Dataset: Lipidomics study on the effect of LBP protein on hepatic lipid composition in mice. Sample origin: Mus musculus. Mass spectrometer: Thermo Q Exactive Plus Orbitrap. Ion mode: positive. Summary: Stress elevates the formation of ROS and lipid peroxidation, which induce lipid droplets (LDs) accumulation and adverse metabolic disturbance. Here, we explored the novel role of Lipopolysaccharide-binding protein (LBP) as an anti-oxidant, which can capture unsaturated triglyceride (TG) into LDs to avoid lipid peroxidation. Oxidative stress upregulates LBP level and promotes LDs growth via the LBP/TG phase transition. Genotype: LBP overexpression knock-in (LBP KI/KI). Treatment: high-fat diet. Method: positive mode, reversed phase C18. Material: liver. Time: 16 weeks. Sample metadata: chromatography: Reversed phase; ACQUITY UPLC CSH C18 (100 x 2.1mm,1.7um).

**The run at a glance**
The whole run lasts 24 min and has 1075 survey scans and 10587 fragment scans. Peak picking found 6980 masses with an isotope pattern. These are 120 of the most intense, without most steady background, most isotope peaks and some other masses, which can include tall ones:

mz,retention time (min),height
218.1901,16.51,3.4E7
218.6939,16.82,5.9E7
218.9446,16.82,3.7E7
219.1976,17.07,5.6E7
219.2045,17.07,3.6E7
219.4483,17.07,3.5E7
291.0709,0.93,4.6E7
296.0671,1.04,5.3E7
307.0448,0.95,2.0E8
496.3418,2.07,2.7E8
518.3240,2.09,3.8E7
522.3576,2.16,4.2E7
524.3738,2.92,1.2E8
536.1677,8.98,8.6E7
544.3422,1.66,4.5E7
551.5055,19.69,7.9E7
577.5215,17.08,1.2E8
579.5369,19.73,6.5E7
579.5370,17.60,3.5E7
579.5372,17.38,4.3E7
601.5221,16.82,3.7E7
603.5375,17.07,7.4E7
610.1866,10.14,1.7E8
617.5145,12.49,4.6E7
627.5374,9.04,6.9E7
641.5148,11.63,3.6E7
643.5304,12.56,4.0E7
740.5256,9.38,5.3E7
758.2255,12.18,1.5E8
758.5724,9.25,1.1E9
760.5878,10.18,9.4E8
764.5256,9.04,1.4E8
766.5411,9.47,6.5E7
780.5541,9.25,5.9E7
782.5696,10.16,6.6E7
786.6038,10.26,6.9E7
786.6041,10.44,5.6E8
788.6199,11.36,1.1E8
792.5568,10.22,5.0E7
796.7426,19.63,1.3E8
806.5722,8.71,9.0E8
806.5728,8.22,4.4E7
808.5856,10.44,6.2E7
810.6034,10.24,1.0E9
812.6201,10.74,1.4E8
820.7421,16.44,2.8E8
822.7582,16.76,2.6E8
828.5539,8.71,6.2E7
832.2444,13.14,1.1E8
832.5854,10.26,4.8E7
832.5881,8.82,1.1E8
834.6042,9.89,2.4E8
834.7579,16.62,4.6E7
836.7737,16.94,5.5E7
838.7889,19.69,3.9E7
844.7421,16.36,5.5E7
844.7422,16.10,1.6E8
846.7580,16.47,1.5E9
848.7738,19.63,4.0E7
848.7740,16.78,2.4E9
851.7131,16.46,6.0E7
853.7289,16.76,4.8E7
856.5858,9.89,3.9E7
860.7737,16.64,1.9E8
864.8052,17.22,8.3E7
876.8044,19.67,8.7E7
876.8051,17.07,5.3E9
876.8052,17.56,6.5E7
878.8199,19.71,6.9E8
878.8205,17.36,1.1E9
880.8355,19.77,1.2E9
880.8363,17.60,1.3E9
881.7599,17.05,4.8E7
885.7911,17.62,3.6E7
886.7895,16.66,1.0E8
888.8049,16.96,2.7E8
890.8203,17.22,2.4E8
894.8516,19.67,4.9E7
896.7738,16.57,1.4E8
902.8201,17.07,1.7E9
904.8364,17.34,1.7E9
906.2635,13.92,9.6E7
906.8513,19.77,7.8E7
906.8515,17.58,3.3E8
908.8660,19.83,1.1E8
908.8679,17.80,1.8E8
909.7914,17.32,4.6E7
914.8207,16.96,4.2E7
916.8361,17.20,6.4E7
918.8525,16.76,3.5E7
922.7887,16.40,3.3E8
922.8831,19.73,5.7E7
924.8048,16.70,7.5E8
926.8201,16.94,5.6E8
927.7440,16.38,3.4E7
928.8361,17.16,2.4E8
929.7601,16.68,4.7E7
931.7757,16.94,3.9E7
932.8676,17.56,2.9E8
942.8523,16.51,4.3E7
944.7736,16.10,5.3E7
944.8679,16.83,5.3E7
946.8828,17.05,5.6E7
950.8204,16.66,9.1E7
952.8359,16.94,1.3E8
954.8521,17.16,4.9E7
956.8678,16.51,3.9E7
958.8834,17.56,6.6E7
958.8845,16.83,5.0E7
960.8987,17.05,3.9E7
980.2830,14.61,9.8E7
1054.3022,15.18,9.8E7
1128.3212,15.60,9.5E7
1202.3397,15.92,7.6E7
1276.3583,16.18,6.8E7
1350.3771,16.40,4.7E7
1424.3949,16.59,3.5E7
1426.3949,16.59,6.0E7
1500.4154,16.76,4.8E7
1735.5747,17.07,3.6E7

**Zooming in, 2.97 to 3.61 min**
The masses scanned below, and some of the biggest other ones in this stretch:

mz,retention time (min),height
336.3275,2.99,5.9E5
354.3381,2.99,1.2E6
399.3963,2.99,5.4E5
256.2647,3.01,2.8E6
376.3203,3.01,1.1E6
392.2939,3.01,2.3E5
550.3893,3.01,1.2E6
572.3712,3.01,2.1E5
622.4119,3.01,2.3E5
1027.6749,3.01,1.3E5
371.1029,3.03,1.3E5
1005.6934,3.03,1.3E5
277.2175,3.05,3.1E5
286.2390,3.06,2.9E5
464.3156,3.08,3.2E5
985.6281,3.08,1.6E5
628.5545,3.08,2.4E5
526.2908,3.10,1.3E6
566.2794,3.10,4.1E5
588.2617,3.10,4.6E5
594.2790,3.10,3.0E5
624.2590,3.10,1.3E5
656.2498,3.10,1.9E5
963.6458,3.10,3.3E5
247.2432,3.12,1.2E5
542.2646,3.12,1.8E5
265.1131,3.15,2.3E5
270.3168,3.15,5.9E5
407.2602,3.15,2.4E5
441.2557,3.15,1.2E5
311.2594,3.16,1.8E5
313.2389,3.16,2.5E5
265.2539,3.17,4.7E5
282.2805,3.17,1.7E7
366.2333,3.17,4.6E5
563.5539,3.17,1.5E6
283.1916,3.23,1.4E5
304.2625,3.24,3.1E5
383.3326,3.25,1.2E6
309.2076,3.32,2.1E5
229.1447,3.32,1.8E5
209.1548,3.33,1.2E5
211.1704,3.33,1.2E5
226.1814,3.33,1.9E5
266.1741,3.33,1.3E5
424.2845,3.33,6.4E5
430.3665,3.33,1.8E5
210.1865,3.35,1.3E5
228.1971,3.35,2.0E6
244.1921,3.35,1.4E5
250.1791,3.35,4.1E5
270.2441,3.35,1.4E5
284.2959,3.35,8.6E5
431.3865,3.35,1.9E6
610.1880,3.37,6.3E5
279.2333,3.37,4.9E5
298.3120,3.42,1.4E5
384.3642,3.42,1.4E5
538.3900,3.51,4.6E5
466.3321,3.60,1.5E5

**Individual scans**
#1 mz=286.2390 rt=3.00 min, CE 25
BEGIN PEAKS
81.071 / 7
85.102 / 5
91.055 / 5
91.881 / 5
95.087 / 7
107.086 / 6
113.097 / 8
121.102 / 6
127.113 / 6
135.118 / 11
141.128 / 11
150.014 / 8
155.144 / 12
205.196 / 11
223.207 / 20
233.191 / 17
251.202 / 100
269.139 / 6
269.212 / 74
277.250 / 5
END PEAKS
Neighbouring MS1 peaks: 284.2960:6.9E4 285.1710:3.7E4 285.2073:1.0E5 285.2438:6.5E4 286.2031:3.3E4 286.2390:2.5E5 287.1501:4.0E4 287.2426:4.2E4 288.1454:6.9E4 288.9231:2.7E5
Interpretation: Assigned product ions: 269.212 C16H29O3+, 251.202 C16H27O2+, 233.191 C16H25O+, 223.207 C15H27O+, 155.144 C10H19O+, 135.118 C10H15+. Ion C16H32NO3+, likely [M+NH4]+ of C16H28O3; structure open. Confidence 0.84.

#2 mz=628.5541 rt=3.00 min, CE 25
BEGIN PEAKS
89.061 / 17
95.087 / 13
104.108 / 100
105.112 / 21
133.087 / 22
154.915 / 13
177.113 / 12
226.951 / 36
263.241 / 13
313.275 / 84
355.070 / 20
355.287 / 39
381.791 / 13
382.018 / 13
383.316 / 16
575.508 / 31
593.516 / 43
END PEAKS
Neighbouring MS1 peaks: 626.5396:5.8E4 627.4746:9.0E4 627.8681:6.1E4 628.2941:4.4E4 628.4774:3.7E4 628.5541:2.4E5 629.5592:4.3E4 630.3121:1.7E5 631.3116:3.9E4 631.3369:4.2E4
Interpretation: Ion formula C37H74NO6+; adduct and structure open. Confidence 0.91. Class: Glycerolipids.

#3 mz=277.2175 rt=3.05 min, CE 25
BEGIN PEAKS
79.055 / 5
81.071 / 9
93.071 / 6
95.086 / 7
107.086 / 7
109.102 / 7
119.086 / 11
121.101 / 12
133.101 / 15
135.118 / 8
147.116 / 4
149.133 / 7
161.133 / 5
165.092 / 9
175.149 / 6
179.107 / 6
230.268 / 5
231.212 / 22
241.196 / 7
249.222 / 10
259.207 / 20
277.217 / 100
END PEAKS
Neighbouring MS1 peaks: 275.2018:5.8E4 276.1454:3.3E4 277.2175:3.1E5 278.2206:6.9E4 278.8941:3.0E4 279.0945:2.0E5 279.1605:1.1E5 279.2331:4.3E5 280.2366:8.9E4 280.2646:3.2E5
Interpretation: Precursor loses H2O to 259.207, 2 H2O to 241.196, CH2O2 to 231.212. Ion formula C18H29O2+; adduct and structure open. Confidence 1.00.

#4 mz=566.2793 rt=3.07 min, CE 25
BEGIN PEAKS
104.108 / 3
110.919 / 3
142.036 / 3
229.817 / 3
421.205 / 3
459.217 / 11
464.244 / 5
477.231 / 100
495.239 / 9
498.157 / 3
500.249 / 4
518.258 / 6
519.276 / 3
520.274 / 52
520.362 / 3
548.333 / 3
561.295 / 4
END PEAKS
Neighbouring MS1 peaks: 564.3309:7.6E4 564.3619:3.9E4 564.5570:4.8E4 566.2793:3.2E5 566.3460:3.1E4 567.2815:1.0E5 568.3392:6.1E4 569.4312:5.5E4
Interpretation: Unknown.

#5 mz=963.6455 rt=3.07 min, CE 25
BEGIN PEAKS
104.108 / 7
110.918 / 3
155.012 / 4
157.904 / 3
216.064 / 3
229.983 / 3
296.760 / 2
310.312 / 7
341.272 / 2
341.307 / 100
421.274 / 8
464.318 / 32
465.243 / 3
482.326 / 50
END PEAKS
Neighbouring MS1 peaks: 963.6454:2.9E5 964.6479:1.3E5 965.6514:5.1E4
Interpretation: Ion formula C46H97N2O14P2+; adduct and structure open. Confidence 0.96. Class: Glycerophospholipids.

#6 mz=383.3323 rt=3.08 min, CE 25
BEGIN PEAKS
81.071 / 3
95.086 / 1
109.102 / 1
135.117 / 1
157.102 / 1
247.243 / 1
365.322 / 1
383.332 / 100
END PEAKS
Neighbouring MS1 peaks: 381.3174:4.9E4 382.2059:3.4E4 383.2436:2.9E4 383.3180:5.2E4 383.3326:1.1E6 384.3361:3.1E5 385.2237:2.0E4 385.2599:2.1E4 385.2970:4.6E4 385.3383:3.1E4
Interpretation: Precursor loses H2O to 365.322. Assigned product ions: 247.243 C18H31+, 81.071 C6H9+. Tentatively 3,5-cholestadien-7-one, CC(C)CCCC(C)C1CCC2C3C(=O)C=C4C=CCCC4(C)C3CCC12C (C27H42O, [M+H]+). Confidence 0.51. Class: Steroids and steroid derivatives.
Possible structures (probability):
- 3,5-cholestadien-7-one, CC(C)CCCC(C)C1CCC2C3C(=O)C=C4C=CCCC4(C)C3CCC12C as [M+H]+ 0.51
- CC(C)CCCC(C)C1CCC2C3=CC=C4CC(=O)CCC4(C)C3CCC21C as [M+H]+ 0.13
- 7-Oxocholesterol, CC(C)CCCC(C)C1CCC2C3C(=O)C=C4CC(O)CCC4(C)C3CCC12C as [M+H-H2O]+ 0.04
- CC(C)CCCC(C)C1CCC2C3C(C=O)=C4C=CCCC4(C)C3CCC12C as [M+H]+ 0.04
- other 0.28

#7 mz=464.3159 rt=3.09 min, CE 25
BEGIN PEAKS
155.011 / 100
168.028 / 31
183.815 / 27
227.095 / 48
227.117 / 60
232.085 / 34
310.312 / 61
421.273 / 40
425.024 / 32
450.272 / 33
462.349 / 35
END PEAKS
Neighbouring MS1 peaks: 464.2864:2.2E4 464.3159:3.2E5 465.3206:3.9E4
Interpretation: Best ion formula, uncertain: C23H47NO6P+. A better scan would help confirm this.

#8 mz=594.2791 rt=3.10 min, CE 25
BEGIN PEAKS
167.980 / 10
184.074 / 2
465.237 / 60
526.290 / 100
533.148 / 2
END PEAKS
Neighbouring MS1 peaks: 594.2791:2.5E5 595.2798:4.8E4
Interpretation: Precursor loses C5H7NO3 to 465.237. Tentative formulas, best first: C27H48NO9S2+, score 0.36.

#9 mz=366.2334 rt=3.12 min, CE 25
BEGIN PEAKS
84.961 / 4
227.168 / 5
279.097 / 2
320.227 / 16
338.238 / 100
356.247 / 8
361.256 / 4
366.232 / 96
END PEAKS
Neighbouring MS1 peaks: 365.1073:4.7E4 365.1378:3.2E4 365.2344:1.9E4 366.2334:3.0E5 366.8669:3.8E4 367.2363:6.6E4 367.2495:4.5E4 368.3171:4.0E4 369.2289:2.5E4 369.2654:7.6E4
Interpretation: Tentative formulas, best first: C19H33N3O2P+, score 0.28.

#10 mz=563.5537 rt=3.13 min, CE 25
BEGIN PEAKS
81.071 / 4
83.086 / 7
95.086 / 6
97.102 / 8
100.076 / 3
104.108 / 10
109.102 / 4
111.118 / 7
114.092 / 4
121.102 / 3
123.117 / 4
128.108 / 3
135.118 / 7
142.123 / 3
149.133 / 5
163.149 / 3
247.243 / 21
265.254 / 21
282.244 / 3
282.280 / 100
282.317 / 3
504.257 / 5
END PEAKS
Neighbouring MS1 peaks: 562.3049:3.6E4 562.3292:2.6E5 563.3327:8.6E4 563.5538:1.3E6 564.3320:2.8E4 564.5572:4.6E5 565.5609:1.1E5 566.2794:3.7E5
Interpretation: Ion formula C36H71N2O2+; adduct and structure open. Confidence 1.00. Class: Fatty Acyls.

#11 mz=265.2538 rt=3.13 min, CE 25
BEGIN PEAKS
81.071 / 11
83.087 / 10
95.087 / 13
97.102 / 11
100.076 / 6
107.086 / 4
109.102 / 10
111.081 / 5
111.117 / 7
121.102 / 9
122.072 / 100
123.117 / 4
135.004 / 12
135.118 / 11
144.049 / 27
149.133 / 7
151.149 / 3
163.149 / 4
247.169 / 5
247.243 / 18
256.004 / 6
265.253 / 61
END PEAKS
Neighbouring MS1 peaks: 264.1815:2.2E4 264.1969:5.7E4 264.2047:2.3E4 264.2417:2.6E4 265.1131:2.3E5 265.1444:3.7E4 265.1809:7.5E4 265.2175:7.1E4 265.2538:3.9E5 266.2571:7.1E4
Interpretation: Comes out with scan 10, which has this ion among its fragments, so it may be a piece broken off in the ion source. From this scan alone: Fragments with one fitting formula: 135.118 C10H15+, 109.102 C8H13+, 97.102 C7H13+, 95.087 C7H11+, 81.071 C6H9+. The spectrum may be mixed.

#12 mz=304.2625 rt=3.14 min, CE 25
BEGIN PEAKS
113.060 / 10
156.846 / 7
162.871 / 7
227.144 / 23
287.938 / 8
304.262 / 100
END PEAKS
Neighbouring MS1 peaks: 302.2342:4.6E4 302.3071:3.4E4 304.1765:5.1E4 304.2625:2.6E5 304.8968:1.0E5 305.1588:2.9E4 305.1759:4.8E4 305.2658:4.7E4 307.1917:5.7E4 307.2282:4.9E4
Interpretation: Ion formula C18H35NNaO+; adduct and structure open. Another ion of the same compound would help confirm this.

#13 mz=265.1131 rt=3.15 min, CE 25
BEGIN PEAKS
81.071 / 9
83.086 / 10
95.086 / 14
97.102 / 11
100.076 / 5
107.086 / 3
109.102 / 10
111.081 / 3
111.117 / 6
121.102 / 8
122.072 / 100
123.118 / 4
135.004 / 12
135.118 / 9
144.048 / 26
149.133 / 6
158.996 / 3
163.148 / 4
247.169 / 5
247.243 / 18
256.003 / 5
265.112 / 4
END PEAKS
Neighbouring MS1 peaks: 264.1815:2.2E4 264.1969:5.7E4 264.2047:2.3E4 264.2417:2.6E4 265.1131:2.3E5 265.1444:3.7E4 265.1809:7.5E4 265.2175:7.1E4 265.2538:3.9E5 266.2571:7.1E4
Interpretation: Fragments: 144.048 C6H10NOS+, 122.072 C6H8N3+, 95.086 C7H11+. Best ion formula, uncertain: C12H17N4OS+. Confidence 0.89. Class: Diazines. The spectrum may be mixed.

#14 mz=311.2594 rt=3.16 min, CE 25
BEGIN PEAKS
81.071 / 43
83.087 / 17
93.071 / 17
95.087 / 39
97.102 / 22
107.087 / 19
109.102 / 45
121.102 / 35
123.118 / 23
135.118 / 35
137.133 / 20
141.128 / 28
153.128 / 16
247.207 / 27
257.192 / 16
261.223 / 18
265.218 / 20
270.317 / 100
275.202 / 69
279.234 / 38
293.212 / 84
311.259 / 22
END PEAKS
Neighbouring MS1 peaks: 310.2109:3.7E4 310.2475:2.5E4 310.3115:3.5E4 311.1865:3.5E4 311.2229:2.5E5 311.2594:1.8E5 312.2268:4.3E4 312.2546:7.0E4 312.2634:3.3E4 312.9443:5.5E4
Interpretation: Precursor loses CH4O to 279.234. Best ion formula, uncertain: C19H35O3+. This spectrum alone may not be enough to confirm it. Confidence 0.79. The spectrum may be mixed.

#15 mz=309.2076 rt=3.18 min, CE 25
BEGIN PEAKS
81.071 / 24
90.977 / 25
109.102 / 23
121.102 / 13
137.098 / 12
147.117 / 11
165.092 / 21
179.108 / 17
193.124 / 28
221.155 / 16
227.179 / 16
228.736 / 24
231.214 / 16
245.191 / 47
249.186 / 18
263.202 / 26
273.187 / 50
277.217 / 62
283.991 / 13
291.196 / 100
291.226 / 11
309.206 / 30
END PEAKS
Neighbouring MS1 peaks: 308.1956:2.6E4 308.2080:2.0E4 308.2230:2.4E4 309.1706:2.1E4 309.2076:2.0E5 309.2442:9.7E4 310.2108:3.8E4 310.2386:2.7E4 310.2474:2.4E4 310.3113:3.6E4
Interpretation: Precursor loses 2 H2O to 273.187, CH2O2 to 263.202, C2H4O2 to 249.186, CH2O2 + H2O to 245.191. Ion formula C18H29O4+; adduct and structure open. Confidence 0.98.

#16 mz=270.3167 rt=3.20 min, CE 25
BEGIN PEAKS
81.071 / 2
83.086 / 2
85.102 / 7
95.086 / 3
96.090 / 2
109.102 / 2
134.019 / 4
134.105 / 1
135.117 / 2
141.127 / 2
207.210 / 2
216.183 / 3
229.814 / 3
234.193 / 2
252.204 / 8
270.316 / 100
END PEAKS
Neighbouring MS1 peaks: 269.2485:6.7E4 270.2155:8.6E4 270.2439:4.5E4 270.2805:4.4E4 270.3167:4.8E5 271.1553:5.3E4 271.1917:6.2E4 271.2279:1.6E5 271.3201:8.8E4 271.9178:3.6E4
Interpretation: Fragments with one fitting formula: 85.102 C6H13+.

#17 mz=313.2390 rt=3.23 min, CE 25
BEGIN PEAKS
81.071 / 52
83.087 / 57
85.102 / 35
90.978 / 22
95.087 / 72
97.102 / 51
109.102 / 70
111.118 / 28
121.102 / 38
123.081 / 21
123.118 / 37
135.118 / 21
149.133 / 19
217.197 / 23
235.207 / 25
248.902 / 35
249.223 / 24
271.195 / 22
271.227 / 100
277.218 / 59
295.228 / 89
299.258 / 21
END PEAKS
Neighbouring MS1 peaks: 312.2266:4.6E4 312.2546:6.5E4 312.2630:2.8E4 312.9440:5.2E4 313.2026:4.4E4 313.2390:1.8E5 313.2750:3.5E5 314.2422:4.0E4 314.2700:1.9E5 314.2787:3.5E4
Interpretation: Precursor loses 2 H2O to 277.218. Ion formula C18H33O4+; adduct and structure open. Confidence 0.98. The spectrum may be mixed.

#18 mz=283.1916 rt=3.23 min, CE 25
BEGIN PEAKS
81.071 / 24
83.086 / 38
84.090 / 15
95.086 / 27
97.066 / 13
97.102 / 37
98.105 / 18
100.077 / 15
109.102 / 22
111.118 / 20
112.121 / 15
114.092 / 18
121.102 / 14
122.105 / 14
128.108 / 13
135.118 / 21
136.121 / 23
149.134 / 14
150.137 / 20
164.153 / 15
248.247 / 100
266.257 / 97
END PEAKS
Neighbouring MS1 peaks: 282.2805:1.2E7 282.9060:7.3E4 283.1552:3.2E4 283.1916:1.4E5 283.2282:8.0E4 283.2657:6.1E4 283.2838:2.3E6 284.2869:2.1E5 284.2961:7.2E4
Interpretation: Best ion formula, uncertain: C16H27O4+. This spectrum alone may not be enough to confirm it. The spectrum may be mixed.

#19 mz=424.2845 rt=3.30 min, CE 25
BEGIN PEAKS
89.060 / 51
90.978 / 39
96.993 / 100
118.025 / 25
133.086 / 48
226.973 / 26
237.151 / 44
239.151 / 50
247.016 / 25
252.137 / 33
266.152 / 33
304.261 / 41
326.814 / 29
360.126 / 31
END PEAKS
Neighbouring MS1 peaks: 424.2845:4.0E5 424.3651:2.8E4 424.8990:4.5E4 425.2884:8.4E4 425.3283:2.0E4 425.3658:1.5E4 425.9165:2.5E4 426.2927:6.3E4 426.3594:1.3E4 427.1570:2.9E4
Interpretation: Fragments with one fitting formula: 89.060 C4H9O2+. Possible markers: 89.060 (polyethylene glycol unit). Tentative formulas, best first: C20H43NO6P+, score 0.26.

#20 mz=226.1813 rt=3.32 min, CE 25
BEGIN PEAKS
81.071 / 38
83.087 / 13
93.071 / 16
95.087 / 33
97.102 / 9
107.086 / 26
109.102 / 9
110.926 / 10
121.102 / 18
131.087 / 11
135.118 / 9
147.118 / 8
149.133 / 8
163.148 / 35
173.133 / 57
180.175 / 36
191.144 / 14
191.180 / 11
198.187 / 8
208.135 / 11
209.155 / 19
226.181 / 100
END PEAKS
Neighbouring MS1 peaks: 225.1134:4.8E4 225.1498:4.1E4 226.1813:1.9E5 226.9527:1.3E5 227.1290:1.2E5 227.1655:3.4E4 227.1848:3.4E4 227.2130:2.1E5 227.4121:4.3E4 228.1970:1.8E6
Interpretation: Ion formula C13H24NO2+; adduct and structure open. Confidence 1.00.

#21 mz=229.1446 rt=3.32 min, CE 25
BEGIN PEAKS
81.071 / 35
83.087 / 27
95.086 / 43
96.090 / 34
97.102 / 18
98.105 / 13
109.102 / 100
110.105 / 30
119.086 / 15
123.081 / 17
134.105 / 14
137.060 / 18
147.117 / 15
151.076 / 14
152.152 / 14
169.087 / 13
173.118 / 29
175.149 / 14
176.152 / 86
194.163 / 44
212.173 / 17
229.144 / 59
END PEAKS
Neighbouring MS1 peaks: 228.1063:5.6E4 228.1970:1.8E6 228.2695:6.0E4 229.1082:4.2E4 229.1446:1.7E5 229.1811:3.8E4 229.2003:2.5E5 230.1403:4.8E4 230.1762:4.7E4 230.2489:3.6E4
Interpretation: Fragments with one fitting formula: 109.102 C8H13+, 97.102 C7H13+, 95.086 C7H11+, 83.087 C6H11+, 81.071 C6H9+. The spectrum may be mixed.

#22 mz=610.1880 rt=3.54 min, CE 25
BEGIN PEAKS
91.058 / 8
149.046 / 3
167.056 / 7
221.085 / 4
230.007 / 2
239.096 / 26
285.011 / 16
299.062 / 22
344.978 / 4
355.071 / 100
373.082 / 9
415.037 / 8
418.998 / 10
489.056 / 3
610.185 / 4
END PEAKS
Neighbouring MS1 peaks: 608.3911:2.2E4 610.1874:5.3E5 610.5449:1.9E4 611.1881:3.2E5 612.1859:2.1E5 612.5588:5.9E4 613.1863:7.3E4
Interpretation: Likely siloxane background ion. Confidence 0.95.

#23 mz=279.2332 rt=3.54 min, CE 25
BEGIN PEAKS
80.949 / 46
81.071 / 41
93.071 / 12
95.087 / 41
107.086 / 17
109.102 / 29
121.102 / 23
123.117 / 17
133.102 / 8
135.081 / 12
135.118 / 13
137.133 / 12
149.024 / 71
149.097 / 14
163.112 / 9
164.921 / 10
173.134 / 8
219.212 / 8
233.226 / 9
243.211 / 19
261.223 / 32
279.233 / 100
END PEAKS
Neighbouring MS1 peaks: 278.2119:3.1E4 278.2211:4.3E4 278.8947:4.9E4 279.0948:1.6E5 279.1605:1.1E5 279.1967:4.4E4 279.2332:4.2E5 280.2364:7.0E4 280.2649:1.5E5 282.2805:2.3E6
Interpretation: Precursor loses H2O to 261.223. Fragments: 261.223 C18H29O+, 95.087 C7H11+, 81.071 C6H9+. Ion formula C18H31O2+; adduct and structure open. Confidence 1.00. The spectrum may be mixed.

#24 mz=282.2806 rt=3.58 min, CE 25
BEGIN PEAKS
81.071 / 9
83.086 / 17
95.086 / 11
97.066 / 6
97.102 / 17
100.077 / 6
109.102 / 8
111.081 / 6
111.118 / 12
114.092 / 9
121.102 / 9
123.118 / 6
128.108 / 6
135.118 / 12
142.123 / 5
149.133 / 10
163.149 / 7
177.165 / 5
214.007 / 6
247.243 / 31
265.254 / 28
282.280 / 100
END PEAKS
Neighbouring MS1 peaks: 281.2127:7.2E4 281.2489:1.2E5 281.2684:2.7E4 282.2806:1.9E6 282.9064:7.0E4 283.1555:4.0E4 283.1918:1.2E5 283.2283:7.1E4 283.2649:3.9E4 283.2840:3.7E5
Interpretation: This mass peaks at the same time as that of scan 12, and together they fit one molecule, C18H35NO, as [M+Na]+ there and [M+H]+ here. Precursor loses NH3 to 265.254, H2O + NH3 to 247.243. A weak lead: FA 18:1 amide, C18H35NO, [M+H]+. Confidence 0.53.

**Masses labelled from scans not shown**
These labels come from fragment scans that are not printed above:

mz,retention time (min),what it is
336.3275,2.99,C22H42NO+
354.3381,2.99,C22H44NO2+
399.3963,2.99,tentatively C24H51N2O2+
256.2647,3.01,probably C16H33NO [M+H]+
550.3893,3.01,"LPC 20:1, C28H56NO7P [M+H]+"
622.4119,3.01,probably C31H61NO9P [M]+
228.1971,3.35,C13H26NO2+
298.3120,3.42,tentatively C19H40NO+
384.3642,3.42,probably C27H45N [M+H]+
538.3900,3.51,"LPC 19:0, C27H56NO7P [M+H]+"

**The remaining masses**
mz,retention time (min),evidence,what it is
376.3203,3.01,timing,probably [M+Na]+ of the molecule that gives 354.3381 (C22H43NO2)
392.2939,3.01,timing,probably [M+K]+ of the molecule that gives 354.3381 (C22H43NO2)
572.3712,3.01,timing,probably [M+Na]+ of the molecule that gives 550.3893 (LPC 20:1)
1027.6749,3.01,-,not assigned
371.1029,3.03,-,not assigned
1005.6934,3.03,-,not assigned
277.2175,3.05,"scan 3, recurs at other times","C18H29O2+ (perhaps background, or a peak's tail)"
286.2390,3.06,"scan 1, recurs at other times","probably C16H28O3 [M+NH4]+ (perhaps background, or a peak's tail)"
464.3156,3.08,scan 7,tentatively C23H47NO6P+
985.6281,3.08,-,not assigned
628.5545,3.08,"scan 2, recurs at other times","C37H74NO6+ (perhaps background, or a peak's tail)"
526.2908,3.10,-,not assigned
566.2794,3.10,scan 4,not assigned
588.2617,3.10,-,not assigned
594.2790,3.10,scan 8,not assigned
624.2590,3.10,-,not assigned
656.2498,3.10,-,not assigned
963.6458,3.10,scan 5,C46H97N2O14P2+
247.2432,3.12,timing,"probably an in-source fragment of the molecule that gives 282.2805 (tentatively FA 18:1 amide), usually a lab contaminant"
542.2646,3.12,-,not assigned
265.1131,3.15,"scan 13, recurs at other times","tentatively C12H17N4OS+ (the spectrum may be mixed) (perhaps background, or a peak's tail)"
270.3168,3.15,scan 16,not assigned
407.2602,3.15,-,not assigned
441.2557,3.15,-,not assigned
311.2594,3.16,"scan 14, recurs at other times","tentatively C19H35O3+ (the spectrum may be mixed) (perhaps background, or a peak's tail)"
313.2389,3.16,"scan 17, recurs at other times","C18H33O4+ (the spectrum may be mixed) (perhaps background, or a peak's tail)"
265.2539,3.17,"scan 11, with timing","probably [M+H-NH3]+ of the molecule that gives 282.2805 (tentatively FA 18:1 amide), usually a lab contaminant"
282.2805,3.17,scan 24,"tentatively FA 18:1 amide, C18H35NO [M+H]+, usually a lab contaminant"
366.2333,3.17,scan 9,not assigned
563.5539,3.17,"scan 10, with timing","probably [2M+H]+ of the molecule that gives 282.2805 (tentatively FA 18:1 amide), usually a lab contaminant"
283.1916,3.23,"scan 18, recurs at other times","tentatively C16H27O4+ (the spectrum may be mixed) (perhaps background, or a peak's tail)"
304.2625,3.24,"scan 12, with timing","probably [M+Na]+ of the molecule that gives 282.2805 (tentatively FA 18:1 amide), usually a lab contaminant"
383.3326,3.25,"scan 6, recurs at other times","tentatively 3,5-cholestadien-7-one, C27H42O [M+H]+ (perhaps background, or a peak's tail)"
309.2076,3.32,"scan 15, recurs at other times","C18H29O4+ (perhaps background, or a peak's tail)"
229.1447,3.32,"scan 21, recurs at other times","not assigned (perhaps background, or a peak's tail)"
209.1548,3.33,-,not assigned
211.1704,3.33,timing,probably [M+H-NH3]+ of the molecule that gives 228.1971 (C13H25NO2)
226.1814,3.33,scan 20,C13H24NO2+
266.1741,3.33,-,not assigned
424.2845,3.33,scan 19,not assigned
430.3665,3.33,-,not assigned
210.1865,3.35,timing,probably [M+H-H2O]+ of the molecule that gives 228.1971 (C13H25NO2)
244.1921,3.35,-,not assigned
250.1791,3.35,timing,probably [M+Na]+ of the molecule that gives 228.1971 (C13H25NO2)
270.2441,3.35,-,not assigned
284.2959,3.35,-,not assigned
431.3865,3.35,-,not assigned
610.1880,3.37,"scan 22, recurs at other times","probably a siloxane background ion (perhaps background, or a peak's tail)"
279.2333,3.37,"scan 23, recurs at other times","C18H31O2+ (the spectrum may be mixed) (perhaps background, or a peak's tail)"
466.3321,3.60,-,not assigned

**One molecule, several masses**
- At 2.99 min, 3 masses probably come from one molecule, C22H43NO2: 354.3381 [M+H]+, 376.3203 [M+Na]+ and 392.2939 [M+K]+.
- At 3.01 min, 2 masses probably come from one molecule, LPC 20:1 (C28H56NO7P): 550.3893 [M+H]+ and 572.3712 [M+Na]+.
- At 3.17 min, 5 masses probably come from one molecule, tentatively FA 18:1 amide (C18H35NO), usually a lab contaminant: 282.2805 [M+H]+, 304.2625 [M+Na]+, 563.5539 [2M+H]+, 265.2539 [M+H-NH3]+ and 247.2432 fragment.
- At 3.35 min, 4 masses probably come from one molecule, C13H25NO2: 228.1971 [M+H]+, 250.1791 [M+Na]+, 210.1865 [M+H-H2O]+ and 211.1704 [M+H-NH3]+.